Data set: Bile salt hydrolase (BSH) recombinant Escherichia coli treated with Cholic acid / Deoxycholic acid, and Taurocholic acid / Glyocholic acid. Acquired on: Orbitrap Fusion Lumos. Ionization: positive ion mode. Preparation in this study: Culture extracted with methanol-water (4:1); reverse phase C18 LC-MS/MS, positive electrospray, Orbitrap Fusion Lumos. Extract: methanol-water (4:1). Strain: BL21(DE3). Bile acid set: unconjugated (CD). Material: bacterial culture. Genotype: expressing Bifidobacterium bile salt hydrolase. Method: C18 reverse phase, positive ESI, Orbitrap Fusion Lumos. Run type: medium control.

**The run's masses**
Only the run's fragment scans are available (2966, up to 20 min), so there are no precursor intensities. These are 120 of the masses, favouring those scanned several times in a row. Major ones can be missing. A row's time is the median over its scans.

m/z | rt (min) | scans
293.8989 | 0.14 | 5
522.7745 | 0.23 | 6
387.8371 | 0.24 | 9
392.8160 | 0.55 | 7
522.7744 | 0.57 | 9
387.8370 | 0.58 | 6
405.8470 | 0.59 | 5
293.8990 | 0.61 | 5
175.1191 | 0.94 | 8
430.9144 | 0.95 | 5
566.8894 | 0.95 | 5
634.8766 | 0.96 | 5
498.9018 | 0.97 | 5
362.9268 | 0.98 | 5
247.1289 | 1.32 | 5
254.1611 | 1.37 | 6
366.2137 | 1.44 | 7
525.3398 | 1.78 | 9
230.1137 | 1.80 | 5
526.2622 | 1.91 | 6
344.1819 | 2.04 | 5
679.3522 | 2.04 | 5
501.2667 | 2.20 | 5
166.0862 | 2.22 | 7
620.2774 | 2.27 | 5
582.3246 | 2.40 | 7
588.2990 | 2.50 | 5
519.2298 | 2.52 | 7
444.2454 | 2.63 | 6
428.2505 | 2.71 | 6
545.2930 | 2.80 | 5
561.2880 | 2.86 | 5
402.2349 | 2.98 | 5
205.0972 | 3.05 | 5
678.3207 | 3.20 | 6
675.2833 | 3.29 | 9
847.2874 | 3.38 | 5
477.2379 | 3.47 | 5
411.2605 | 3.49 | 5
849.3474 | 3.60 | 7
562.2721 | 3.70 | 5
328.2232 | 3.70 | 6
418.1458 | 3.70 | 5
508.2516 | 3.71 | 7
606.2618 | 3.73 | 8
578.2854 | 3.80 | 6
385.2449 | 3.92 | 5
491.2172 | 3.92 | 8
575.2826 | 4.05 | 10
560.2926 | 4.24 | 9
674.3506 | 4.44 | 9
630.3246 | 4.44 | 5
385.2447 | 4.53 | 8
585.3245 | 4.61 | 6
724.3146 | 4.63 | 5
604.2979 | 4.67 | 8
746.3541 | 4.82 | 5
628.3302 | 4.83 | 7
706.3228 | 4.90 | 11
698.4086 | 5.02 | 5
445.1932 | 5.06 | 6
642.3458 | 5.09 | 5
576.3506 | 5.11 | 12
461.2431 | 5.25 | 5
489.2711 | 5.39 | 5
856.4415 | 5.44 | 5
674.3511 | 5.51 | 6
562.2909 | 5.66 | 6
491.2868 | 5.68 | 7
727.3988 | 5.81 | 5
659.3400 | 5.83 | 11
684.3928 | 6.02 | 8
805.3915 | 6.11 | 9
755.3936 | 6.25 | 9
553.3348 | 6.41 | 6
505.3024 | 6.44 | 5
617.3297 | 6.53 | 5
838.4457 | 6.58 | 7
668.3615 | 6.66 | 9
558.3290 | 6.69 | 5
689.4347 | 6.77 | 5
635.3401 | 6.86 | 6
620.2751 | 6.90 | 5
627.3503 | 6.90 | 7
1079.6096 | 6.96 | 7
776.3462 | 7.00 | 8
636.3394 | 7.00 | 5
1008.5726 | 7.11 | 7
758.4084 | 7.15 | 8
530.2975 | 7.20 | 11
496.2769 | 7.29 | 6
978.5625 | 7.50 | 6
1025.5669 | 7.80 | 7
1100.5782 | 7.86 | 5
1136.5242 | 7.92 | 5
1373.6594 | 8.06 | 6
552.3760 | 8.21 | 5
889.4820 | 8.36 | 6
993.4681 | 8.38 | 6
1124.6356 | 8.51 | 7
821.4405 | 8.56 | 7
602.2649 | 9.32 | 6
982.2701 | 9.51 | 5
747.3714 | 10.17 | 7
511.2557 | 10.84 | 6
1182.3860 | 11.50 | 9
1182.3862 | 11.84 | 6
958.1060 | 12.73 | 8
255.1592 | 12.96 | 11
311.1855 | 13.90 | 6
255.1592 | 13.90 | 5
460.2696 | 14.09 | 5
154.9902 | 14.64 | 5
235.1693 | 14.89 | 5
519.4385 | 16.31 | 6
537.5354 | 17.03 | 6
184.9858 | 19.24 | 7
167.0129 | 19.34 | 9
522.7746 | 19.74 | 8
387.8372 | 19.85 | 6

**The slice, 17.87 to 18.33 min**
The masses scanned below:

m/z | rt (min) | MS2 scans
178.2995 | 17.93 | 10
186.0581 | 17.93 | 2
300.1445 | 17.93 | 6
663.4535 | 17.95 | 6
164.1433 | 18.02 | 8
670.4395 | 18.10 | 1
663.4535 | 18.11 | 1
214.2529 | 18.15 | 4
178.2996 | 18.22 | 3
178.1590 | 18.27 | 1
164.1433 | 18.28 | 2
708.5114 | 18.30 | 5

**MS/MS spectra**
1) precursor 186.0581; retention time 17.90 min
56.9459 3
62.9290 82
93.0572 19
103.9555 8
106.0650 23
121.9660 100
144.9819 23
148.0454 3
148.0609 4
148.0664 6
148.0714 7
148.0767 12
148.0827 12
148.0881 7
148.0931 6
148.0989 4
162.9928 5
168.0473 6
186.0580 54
Reads as metal adduct ion.

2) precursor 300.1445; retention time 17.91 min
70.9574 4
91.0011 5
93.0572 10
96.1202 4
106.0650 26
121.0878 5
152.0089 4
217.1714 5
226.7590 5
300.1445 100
Fragments with one fitting formula: 106.0650 C7H8N+. Tentative formulas, best first: C14H22NO6+ 0.11.

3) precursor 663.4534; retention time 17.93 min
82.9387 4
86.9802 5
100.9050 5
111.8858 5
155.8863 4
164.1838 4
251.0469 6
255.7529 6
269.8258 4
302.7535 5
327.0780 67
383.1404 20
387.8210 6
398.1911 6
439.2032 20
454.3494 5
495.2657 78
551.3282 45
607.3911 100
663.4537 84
Mass differences fit C4H8 to 607.3911. Tentative formulas, best first: C42H64O4P+ 0.59. Top candidate: [M+H]+ of C42H63O4P. If C42H64O4P+: peaks explained: 607.3911 C38H56O4P+, 551.3282 C34H48O4P+, 495.2657 C30H40O4P+, 439.2032 C26H32O4P+, 383.1404 C22H24O4P+, 327.0780 C18H16O4P+, 251.0469 C12H12O4P+. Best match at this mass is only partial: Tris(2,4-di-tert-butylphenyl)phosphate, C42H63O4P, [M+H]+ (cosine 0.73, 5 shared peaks).

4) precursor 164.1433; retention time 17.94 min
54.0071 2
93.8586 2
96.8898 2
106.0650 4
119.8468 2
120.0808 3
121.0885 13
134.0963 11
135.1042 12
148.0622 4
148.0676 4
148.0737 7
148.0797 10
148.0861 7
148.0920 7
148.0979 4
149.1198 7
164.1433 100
Composition C11H18N+; not identified further.

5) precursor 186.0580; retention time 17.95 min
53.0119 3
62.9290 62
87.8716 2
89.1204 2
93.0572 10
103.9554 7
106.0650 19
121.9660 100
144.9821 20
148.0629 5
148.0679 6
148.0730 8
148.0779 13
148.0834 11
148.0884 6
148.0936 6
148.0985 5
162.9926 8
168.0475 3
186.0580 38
Reads as metal adduct ion.

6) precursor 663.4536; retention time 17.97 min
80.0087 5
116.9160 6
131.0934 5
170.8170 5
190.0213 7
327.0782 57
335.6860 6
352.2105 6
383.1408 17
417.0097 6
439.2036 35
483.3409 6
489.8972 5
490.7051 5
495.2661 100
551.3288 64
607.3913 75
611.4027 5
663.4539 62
Likely Tris(2,4-di-tert-butylphenyl)phosphate, CC(C)(C)c1ccc(OP(=O)(Oc2ccc(C(C)(C)C)cc2C(C)(C)C)Oc2ccc(C(C)(C)C)cc2C(C)(C)C)c(C(C)(C)C)c1 (C42H63O4P, [M+H]+). Likely class: Organic phosphoric acids and derivatives.
Structure candidates for C42H63O4P [M+H]+, most likely first:
0.76 Tris(2,4-di-tert-butylphenyl)phosphate, CC(C)(C)c1ccc(OP(=O)(Oc2ccc(C(C)(C)C)cc2C(C)(C)C)Oc2ccc(C(C)(C)C)cc2C(C)(C)C)c(C(C)(C)C)c1
0.04 tris(3,5-ditert-butylphenyl) phosphate, CC(C)(C)c1cc(OP(=O)(Oc2cc(C(C)(C)C)cc(C(C)(C)C)c2)Oc2cc(C(C)(C)C)cc(C(C)(C)C)c2)cc(C(C)(C)C)c1
0.20 not listed
Fragment ions:
327.0782 = C18H16O4P+
383.1408 = C22H24O4P+
439.2036 = C26H32O4P+
495.2661 = C30H40O4P+
551.3288 = C34H48O4P+
607.3913 = C38H56O4P+
663.4539 = C42H64O4P+ precursor

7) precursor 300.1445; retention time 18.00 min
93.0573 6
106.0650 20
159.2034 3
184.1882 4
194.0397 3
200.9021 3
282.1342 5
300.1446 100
Mass differences fit H2O to 282.1342. Tentative formulas, best first: C14H22NO6+ 0.74. Top candidate: [M+H]+ of C14H21NO6. If C14H22NO6+: assigned ions: 282.1342 C14H20NO5+, 106.0650 C7H8N+.

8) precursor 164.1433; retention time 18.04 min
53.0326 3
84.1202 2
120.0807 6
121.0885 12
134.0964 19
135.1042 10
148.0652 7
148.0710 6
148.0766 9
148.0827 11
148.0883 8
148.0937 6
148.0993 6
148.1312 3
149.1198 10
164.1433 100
Composition C11H18N+; not identified further.

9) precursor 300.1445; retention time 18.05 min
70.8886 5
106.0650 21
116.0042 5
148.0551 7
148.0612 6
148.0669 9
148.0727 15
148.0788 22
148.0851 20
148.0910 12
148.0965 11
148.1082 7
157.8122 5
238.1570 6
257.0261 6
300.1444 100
Fragments with one fitting formula: 148.1082 C5H14N3O2+, 106.0650 C7H8N+.

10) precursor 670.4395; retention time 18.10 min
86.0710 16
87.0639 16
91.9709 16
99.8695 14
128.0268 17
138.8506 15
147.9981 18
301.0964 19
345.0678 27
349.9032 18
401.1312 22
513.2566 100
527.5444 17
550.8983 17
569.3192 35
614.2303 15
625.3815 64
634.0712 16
Mass differences fit C2H7N to 625.3815. Fragments with one fitting formula: 86.0710 C3H8N3+.

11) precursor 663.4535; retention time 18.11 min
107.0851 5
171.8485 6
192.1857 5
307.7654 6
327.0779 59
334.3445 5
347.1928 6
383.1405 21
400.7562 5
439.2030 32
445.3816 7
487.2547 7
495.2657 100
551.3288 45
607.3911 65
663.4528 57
Likely Tris(2,4-di-tert-butylphenyl)phosphate, CC(C)(C)c1ccc(OP(=O)(Oc2ccc(C(C)(C)C)cc2C(C)(C)C)Oc2ccc(C(C)(C)C)cc2C(C)(C)C)c(C(C)(C)C)c1 (C42H63O4P, [M+H]+).
Structure candidates for C42H63O4P [M+H]+, most likely first:
0.75 Tris(2,4-di-tert-butylphenyl)phosphate, CC(C)(C)c1ccc(OP(=O)(Oc2ccc(C(C)(C)C)cc2C(C)(C)C)Oc2ccc(C(C)(C)C)cc2C(C)(C)C)c(C(C)(C)C)c1
0.04 tris(3,5-ditert-butylphenyl) phosphate, CC(C)(C)c1cc(OP(=O)(Oc2cc(C(C)(C)C)cc(C(C)(C)C)c2)Oc2cc(C(C)(C)C)cc(C(C)(C)C)c2)cc(C(C)(C)C)c1
0.21 not listed
Fragment ions:
107.0851 = C8H11+
327.0779 = C18H16O4P+
383.1405 = C22H24O4P+
439.2030 = C26H32O4P+
445.3816 = C33H49+
495.2657 = C30H40O4P+
551.3288 = C34H48O4P+
607.3911 = C38H56O4P+
663.4528 = C42H64O4P+ precursor

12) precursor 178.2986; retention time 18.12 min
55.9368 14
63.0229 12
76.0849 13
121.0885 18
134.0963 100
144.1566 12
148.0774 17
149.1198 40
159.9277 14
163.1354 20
No confident match or formula.

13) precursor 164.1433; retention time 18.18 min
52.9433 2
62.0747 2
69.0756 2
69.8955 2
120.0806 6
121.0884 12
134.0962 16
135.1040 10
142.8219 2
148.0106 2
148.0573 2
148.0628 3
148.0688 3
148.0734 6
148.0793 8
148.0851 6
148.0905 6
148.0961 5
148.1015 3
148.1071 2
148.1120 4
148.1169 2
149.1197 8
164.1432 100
Composition C11H18N+; not identified further.

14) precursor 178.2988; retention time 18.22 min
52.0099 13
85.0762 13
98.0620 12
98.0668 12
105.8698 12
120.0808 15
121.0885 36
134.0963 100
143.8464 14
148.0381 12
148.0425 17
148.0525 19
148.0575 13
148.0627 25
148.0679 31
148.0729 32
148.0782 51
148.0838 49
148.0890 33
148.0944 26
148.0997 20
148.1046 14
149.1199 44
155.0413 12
Not annotated.

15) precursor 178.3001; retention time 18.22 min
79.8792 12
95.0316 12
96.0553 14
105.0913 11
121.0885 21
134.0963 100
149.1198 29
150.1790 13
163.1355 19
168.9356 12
No annotation.

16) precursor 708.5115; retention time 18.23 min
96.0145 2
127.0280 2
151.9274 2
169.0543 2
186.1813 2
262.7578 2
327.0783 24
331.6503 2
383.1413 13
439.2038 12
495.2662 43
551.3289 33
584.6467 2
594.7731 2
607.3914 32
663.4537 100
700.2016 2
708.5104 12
Mass differences fit C2H7N to 663.4537. Tentative formulas, best first: C44H71NO4P+ 0.26.

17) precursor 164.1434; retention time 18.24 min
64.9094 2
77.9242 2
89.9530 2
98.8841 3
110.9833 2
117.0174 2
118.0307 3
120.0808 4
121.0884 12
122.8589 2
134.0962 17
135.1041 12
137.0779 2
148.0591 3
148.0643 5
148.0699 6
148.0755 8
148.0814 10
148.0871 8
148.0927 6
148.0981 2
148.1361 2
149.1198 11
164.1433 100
Composition C11H18N+; not identified further. A better scan would help confirm this.

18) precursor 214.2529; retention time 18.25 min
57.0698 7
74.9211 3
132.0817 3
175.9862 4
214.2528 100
Composition C14H32N+; not identified further.

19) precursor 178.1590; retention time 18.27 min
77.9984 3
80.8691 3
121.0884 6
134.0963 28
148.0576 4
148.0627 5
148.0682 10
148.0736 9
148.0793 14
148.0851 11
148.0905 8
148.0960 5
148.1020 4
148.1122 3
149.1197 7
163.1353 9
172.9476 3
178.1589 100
Likely formula C12H19N ([M+H]+, ion C12H20N+).

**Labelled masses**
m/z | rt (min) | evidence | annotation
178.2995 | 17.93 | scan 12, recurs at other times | unknown (perhaps background, or a peak's tail)
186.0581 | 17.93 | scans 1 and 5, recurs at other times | probably a metal adduct ion (perhaps background, or a peak's tail)
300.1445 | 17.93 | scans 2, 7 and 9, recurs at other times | unknown (perhaps background, or a peak's tail)
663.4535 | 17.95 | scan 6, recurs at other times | likely Tris(2,4-di-tert-butylphenyl)phosphate, C42H63O4P [M+H]+, usually a lab contaminant (perhaps background, or a peak's tail)
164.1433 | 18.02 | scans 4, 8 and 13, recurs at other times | probably C11H18N+ (perhaps background, or a peak's tail)
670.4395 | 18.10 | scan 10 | unknown
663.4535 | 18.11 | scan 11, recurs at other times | likely Tris(2,4-di-tert-butylphenyl)phosphate, C42H63O4P [M+H]+, usually a lab contaminant (perhaps background, or a peak's tail)
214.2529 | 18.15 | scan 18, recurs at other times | probably C14H32N+ (perhaps background, or a peak's tail)
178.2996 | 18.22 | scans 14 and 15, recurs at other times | unknown (perhaps background, or a peak's tail)
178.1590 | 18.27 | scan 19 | probably C12H19N [M+H]+
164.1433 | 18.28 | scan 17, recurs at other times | probably C11H18N+ (perhaps background, or a peak's tail)
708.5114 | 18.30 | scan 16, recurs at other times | unknown (perhaps background, or a peak's tail)